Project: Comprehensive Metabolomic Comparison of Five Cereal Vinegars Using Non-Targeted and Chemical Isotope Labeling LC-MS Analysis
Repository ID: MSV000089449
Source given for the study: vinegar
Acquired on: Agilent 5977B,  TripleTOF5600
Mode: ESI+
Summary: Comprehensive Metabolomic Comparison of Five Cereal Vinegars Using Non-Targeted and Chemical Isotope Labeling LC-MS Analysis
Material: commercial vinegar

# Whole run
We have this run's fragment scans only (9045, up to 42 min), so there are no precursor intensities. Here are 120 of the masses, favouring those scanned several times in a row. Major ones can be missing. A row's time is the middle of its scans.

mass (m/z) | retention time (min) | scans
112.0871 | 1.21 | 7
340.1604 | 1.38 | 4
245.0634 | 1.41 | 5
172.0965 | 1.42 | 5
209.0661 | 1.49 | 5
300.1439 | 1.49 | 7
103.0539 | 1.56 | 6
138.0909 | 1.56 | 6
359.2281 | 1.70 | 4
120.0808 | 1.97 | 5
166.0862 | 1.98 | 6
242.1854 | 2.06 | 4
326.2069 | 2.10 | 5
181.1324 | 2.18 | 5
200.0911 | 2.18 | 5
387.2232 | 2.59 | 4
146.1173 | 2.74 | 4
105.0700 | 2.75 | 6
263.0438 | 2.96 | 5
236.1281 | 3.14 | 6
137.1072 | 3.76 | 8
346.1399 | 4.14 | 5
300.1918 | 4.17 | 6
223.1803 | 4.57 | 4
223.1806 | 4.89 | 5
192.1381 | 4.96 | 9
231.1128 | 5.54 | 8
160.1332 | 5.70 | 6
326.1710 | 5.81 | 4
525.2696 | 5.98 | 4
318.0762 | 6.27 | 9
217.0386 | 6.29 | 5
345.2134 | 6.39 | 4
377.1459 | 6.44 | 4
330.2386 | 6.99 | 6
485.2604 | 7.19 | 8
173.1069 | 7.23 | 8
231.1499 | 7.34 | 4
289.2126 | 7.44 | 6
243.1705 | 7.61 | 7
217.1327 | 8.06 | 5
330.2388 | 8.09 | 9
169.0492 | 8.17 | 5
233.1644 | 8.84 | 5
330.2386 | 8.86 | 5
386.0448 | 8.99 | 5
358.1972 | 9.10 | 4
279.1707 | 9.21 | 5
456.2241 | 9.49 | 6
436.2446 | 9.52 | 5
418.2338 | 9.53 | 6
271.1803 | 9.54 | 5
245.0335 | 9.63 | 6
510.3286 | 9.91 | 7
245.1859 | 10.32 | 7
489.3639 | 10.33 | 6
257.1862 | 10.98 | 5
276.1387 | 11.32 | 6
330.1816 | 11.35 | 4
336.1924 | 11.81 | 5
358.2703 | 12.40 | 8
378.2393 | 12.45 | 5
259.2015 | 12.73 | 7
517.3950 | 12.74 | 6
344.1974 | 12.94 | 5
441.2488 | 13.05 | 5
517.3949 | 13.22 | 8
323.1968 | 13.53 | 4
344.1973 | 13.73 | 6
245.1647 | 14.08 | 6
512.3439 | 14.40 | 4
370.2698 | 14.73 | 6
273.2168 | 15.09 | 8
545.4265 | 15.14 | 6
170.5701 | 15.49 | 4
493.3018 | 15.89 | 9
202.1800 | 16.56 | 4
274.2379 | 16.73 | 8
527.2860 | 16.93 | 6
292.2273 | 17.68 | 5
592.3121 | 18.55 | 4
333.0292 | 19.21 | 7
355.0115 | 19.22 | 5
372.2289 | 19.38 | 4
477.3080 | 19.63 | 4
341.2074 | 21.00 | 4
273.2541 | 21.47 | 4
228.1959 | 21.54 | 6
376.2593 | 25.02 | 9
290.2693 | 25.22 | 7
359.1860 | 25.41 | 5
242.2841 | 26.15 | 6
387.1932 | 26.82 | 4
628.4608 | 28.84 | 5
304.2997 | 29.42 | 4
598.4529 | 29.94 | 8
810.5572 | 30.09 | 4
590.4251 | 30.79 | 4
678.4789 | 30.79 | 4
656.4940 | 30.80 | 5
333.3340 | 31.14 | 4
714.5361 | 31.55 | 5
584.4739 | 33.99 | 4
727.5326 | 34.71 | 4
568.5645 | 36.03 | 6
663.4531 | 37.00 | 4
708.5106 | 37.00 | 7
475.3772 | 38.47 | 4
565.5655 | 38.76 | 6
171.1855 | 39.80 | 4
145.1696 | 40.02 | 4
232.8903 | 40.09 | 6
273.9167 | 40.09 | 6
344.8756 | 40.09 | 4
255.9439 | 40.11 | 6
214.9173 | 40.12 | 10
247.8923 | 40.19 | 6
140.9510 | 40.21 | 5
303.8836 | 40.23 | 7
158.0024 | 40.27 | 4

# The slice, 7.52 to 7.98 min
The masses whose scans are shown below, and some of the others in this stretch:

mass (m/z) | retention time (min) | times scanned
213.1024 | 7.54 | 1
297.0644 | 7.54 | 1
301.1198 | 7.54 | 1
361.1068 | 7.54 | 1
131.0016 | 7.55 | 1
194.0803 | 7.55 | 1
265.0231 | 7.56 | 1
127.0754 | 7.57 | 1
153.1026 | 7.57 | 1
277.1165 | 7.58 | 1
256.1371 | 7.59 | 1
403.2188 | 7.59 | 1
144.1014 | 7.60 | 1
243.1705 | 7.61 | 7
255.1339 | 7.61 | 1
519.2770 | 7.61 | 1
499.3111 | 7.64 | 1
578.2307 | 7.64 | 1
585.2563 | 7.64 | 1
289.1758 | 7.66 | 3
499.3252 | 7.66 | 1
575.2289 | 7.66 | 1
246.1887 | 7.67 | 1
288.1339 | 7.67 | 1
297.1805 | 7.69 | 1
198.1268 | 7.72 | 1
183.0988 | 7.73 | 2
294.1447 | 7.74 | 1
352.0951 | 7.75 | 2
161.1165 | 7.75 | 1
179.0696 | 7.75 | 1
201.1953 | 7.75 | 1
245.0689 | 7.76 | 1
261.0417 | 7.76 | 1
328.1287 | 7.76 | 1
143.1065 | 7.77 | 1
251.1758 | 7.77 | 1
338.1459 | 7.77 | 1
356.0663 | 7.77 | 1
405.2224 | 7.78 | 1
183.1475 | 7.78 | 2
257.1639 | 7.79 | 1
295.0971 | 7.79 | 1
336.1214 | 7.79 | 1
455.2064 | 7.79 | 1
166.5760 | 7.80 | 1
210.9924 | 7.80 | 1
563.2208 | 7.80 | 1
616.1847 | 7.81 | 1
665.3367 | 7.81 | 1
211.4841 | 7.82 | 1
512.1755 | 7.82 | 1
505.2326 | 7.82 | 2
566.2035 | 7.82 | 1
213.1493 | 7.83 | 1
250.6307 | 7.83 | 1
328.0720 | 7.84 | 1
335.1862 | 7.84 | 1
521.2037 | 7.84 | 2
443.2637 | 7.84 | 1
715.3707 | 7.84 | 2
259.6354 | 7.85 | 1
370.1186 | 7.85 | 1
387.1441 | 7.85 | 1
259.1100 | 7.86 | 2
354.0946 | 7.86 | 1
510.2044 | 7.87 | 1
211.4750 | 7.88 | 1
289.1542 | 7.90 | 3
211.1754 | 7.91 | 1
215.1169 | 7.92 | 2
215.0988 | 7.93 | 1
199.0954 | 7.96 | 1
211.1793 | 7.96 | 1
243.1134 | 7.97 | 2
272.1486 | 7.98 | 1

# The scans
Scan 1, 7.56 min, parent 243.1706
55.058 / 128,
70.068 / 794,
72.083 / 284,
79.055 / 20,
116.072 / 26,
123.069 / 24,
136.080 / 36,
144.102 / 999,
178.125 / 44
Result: Tentatively CCOC(=O)C1CCCN1C(=O)C(N)C(C)C or a related isomer (C12H22N2O3, [M+H]+). Some main peaks are unassigned, so the spectrum may be mixed.

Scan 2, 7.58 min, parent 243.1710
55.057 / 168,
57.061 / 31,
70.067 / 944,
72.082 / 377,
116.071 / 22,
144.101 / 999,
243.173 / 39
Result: Tentatively CCOC(=O)C1CCCN1C(=O)C(N)C(C)C or a related isomer (C12H22N2O3, [M+H]+). Class: Carboxylic acids and derivatives.
Assigned peaks:
  243.173: precursor
  144.101: C7H14NO2+ (C5H9NO lost)
  72.082: C4H10N+ (C8H13NO3 lost)

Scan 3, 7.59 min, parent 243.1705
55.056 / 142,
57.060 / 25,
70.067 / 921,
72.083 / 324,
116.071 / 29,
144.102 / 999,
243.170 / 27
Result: Tentatively CCOC(=O)C1CCCN1C(=O)C(N)C(C)C or a related isomer (C12H22N2O3, [M+H]+). Some main peaks are unassigned, so the spectrum may be mixed.

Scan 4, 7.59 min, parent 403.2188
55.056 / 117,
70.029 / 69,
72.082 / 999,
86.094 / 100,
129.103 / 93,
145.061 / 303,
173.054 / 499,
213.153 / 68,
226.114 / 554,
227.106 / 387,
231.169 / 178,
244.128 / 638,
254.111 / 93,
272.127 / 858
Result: Likely formula C17H30N4O7 ([M+H]+, ion C17H31N4O7+).
Assigned peaks:
  244.128: C10H18N3O4+ (C7H13NO3 lost)
  227.106: C15H15O2+
  145.061: C5H9N2O3+
  129.103: C6H13N2O+
  72.082: C4H10N+
  70.029: C3H4NO+

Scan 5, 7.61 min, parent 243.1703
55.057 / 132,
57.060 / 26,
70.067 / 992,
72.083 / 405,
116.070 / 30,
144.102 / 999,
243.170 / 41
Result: Tentatively CCOC(=O)C1CCCN1C(=O)C(N)C(C)C or a related isomer (C12H22N2O3, [M+H]+). Some main peaks are unassigned, so the spectrum may be mixed.

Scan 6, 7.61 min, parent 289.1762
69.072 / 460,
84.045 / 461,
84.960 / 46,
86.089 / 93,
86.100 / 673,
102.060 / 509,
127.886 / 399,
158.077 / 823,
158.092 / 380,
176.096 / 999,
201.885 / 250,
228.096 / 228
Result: Best ion formula, uncertain: C13H25N2O5+. The call may need more than this one scan. Some main peaks are unassigned, so the spectrum may be mixed.

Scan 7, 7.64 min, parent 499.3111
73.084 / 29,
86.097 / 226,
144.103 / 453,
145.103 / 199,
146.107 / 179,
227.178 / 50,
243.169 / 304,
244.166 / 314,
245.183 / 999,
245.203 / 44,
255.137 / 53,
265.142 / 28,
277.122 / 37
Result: Small ions: 144.103 C7H14NO2+, 86.097 C5H12N+. Possible markers: 86.097 (leucine or isoleucine immonium).

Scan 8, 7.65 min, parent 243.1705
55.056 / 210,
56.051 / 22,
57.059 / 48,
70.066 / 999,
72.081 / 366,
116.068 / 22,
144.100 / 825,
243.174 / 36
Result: Tentatively CCOC(=O)C1CCCN1C(=O)C(N)C(C)C or a related isomer (C12H22N2O3, [M+H]+). Class: Carboxylic acids and derivatives.
Assigned peaks:
  72.081: C4H10N+ (C8H13NO3 lost)
  70.066: C4H8N+ (C8H15NO3 lost)

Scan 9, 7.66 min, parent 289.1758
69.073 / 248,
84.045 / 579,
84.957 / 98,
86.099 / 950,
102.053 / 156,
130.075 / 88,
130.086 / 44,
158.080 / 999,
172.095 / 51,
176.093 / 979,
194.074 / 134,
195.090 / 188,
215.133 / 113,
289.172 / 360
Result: Best ion formula, uncertain: C13H25N2O5+. The call may need more than this one scan.

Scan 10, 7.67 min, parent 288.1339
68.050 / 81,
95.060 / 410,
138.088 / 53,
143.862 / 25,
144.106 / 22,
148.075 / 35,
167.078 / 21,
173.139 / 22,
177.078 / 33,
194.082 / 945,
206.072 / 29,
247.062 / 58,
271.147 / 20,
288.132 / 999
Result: Best ion formula, uncertain: C15H18N3O3+.
Assigned peaks:
  288.132: precursor
  194.082: C10H12NO3+ (C5H6N2 lost)
  138.088: C3H12N3O3+ (C12H6 lost)
  95.060: C5H7N2+ (C10H11NO3 lost)
  68.050: C4H6N+

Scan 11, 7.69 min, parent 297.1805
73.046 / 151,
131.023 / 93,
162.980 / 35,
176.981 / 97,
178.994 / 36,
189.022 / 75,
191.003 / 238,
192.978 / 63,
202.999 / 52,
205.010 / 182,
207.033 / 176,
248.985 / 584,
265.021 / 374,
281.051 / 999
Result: Reads as siloxane background ion.

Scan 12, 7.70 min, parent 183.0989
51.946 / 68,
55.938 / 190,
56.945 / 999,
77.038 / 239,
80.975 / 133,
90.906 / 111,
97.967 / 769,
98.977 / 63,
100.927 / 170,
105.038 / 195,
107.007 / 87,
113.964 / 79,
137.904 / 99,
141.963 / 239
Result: Best ion formula, uncertain: C8H16NaO3+. This ion alone may not settle the call. Some main peaks are unassigned, so the spectrum may be mixed.

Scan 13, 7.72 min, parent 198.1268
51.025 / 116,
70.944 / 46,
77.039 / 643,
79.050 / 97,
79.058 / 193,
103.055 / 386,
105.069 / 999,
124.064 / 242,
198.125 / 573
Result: Formula candidates: C14H16N+ 0.86. The first would be C14H15N as [M+H]+. Assuming C14H16N+: fragments: 105.069 C8H9+, 103.055 C8H7+, 77.039 C6H5+.

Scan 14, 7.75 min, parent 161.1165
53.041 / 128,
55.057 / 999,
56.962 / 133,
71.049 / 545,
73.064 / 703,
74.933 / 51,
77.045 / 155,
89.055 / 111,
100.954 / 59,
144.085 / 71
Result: Likely formula C8H16O3 ([M+H]+, ion C8H17O3+). Some main peaks are unassigned, so the spectrum may be mixed.

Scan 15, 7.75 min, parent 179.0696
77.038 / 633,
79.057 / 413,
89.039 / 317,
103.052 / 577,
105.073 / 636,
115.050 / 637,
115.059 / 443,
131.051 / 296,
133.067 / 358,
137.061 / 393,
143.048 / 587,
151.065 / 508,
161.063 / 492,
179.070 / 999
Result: Likely formula C10H10O3 ([M+H]+, ion C10H11O3+).

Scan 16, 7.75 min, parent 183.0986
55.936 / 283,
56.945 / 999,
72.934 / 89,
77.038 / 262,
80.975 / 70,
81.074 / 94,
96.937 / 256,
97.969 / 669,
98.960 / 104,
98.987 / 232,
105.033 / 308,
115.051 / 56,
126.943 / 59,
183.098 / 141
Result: Appears at about the same time as scan 14, and together they fit one molecule, C8H16O3, as [M+H]+ there and [M+Na]+ here. So this ion is probably C8H16NaO3+.

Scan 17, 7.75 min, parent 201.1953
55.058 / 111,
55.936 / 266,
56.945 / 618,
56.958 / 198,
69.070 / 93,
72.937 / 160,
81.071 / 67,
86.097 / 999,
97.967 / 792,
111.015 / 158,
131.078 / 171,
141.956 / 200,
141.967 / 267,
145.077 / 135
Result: Small ions: 86.097 C5H12N+, 69.070 C5H9+. Possible markers: 86.097 (leucine or isoleucine immonium).

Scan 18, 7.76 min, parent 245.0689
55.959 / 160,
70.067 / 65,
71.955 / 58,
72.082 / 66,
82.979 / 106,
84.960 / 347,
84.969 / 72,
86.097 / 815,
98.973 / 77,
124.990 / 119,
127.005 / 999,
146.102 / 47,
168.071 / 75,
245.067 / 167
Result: Small ions: 86.097 C5H12N+, 72.082 C4H10N+. Possible markers: 86.097 (leucine or isoleucine immonium).

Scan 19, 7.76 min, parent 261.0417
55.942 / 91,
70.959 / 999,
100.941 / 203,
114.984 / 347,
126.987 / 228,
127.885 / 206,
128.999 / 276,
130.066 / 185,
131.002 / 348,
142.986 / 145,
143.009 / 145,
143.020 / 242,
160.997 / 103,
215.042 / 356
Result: Neutral losses: C5H8O4 to 128.999, C6H10O4 to 114.984. Small ions: 130.066 C9H8N+. Possible markers: 130.066 (indole methylene).

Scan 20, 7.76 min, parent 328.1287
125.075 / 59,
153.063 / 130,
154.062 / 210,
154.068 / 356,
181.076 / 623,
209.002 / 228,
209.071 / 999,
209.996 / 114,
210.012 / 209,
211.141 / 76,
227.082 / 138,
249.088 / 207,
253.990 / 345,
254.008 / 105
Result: Best ion formula, uncertain: C17H18N3O4+.
Structure candidates for C17H17N3O4 [M+H]+, most likely first:
  14% CC(O)C(NC(=O)c1cccc(N=Nc2ccccc2)c1)C(=O)O (in silico)
  86% none of these
Assigned peaks:
  249.088: C12H13N2O4+ (C5H5N lost)
  227.082: C13H11N2O2+ (C4H7NO2 lost)
  209.071: C13H9N2O+ (C4H9NO3 lost)
  181.076: C12H9N2+ (C5H9NO4 lost)
  154.062: C6H8N3O2+ (C11H10O2 lost)

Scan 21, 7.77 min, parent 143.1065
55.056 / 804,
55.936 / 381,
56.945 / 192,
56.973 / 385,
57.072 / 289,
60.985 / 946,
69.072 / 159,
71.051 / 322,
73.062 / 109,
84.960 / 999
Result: Best ion formula, uncertain: C8H15O2+. This ion alone may not settle the call. Some main peaks are unassigned, so the spectrum may be mixed.

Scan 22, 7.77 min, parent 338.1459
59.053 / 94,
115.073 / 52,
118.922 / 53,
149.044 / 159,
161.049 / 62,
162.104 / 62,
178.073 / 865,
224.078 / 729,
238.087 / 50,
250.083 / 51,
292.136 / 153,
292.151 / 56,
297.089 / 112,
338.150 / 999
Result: Unknown.

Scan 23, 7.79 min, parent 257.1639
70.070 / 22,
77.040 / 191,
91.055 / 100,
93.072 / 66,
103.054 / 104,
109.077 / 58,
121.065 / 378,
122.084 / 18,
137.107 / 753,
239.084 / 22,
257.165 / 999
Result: Composition C16H21N2O+; not identified further.
Assigned peaks:
  257.165: precursor
  137.107: C8H13N2+ (C8H8O lost)
  121.065: C8H9O+ (C8H12N2 lost)
  109.077: C6H9N2+ (C10H12O lost)
  103.054: C8H7+ (C8H14N2O lost)
  91.055: C7H7+ (C9H14N2O lost)

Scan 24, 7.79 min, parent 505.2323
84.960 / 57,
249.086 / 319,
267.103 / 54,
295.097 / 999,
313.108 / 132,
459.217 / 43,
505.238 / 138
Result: Formula candidates: C29H33N2O6+ 0.12.

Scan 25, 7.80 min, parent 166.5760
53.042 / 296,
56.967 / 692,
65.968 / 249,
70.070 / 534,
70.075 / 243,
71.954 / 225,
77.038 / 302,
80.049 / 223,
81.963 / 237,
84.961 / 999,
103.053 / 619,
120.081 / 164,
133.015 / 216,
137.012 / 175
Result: Unassigned.

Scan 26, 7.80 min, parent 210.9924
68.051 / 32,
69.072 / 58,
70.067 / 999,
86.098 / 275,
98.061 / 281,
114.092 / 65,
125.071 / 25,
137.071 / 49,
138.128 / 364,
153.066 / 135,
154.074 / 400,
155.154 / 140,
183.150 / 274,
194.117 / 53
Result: No confident match or formula.

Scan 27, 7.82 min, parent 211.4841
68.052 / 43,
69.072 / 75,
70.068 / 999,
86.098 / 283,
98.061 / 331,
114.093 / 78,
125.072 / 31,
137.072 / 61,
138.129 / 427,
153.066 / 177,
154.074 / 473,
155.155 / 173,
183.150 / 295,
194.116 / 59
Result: No annotation.

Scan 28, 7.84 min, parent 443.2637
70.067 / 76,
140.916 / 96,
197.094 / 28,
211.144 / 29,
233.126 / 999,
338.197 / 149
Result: Composition C22H36N4NaO4+; not identified further.

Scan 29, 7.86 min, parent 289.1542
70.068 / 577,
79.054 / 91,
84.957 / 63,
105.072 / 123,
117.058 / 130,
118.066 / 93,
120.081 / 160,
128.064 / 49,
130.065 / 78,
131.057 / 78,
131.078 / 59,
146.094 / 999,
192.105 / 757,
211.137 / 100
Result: Best ion formula, uncertain: C16H21N2O3+. A better scan would help confirm this.

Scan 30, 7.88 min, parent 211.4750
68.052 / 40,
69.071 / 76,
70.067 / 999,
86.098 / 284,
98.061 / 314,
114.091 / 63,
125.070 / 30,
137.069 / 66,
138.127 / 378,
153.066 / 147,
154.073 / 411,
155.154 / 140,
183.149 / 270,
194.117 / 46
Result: No annotation.

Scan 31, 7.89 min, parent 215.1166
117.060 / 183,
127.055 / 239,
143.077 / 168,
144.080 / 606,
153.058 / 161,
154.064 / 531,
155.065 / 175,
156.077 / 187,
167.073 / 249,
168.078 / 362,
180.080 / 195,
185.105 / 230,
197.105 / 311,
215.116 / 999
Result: Neutral losses: H2O + NH3 to 180.080.

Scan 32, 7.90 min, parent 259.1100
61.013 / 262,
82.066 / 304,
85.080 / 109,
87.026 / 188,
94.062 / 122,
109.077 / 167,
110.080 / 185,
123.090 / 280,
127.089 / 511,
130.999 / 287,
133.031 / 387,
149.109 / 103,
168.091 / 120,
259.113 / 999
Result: Small ions: 109.077 C6H9N2+, 82.066 C5H8N+.

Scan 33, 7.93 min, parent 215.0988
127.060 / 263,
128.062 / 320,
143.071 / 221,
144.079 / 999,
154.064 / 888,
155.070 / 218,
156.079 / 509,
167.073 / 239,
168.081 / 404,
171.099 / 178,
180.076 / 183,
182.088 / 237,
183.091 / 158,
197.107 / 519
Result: Unknown.

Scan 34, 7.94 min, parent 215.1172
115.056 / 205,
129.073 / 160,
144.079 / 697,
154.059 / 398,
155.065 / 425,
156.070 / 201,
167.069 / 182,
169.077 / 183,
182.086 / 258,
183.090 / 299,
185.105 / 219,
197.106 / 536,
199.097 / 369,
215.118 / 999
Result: Neutral losses: C2H6O to 169.077.

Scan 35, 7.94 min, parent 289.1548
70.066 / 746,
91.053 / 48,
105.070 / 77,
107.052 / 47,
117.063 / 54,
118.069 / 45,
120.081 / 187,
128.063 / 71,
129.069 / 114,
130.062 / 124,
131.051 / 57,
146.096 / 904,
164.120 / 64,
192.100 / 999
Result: Likely formula C16H20N2O3 ([M+H]+, ion C16H21N2O3+). Class: Carboxylic acids and derivatives. A better scan would help confirm this.
Assigned peaks:
  146.096: C10H12N+ (C6H9NO3 lost)
  120.081: C8H10N+ (C8H11NO3 lost)
  105.070: C8H9+ (C8H12N2O3 lost)
  91.053: C7H7+ (C9H14N2O3 lost)
  70.066: C4H8N+

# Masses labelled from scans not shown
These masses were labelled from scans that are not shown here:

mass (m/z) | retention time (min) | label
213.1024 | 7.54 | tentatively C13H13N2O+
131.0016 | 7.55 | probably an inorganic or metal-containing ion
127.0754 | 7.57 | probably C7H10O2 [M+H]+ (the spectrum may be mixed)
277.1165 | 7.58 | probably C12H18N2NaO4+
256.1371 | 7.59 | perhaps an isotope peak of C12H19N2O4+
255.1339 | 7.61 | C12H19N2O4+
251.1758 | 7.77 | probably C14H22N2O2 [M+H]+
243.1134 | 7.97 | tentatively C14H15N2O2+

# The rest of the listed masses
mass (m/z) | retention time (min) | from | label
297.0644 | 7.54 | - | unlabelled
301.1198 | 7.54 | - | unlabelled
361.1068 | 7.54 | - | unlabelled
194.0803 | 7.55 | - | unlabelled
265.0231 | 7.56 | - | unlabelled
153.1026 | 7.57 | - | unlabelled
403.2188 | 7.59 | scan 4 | probably C17H30N4O7 [M+H]+
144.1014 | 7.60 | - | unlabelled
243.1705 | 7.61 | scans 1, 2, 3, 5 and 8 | tentatively CCOC(=O)C1CCCN1C(=O)C(N)C(C)C or an isomer, C12H22N2O3 [M+H]+ (the spectrum may be mixed)
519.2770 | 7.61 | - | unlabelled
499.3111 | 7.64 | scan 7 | unlabelled
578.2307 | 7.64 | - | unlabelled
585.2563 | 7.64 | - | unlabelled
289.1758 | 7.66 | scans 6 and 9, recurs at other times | tentatively C13H25N2O5+ (the spectrum may be mixed) (perhaps background, or a peak's tail)
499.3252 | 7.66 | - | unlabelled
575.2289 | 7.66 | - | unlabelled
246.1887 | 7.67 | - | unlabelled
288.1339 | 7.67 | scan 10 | tentatively C15H18N3O3+
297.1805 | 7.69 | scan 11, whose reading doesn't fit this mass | unlabelled
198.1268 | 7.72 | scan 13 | unlabelled
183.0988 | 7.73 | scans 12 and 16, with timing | probably [M+Na]+ of the molecule that gives 161.1165 (C8H16O3)
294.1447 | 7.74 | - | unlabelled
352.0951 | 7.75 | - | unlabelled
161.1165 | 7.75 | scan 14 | probably C8H16O3 [M+H]+ (the spectrum may be mixed)
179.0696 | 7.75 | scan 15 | probably C10H10O3 [M+H]+
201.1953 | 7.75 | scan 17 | unlabelled
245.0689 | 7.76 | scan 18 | unlabelled
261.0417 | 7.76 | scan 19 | unlabelled
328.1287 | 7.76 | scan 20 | tentatively C17H18N3O4+
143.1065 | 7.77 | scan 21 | tentatively C8H15O2+ (the spectrum may be mixed)
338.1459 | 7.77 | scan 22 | unlabelled
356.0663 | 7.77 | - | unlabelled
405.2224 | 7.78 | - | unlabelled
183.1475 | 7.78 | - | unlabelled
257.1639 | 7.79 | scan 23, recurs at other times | C16H21N2O+ (perhaps background, or a peak's tail)
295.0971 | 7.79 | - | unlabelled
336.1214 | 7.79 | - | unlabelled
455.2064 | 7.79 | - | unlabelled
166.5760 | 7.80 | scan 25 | unlabelled
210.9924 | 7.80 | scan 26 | unlabelled
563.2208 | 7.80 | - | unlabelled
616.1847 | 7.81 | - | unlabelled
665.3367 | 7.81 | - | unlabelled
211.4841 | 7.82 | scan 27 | unlabelled
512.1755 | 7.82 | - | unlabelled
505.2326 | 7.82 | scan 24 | unlabelled
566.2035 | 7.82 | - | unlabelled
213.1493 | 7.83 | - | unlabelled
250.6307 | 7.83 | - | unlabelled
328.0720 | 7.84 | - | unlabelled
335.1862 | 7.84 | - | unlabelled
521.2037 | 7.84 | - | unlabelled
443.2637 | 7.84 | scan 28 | C22H36N4NaO4+
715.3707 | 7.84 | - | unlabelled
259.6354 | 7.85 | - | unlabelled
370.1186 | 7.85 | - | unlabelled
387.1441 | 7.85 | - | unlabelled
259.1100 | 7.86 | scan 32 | unlabelled
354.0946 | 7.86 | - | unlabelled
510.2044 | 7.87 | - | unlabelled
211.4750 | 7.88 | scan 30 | unlabelled
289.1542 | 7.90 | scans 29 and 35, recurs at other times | probably C16H20N2O3 [M+H]+ (perhaps background, or a peak's tail)
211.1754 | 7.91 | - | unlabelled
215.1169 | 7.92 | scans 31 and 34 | unlabelled
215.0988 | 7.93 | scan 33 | unlabelled
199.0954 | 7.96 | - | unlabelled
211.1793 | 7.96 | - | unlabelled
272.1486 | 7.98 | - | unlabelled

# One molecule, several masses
- At 7.75 min, 2 masses probably come from one molecule, C8H16O3: 161.1165 [M+H]+ and 183.0988 [M+Na]+.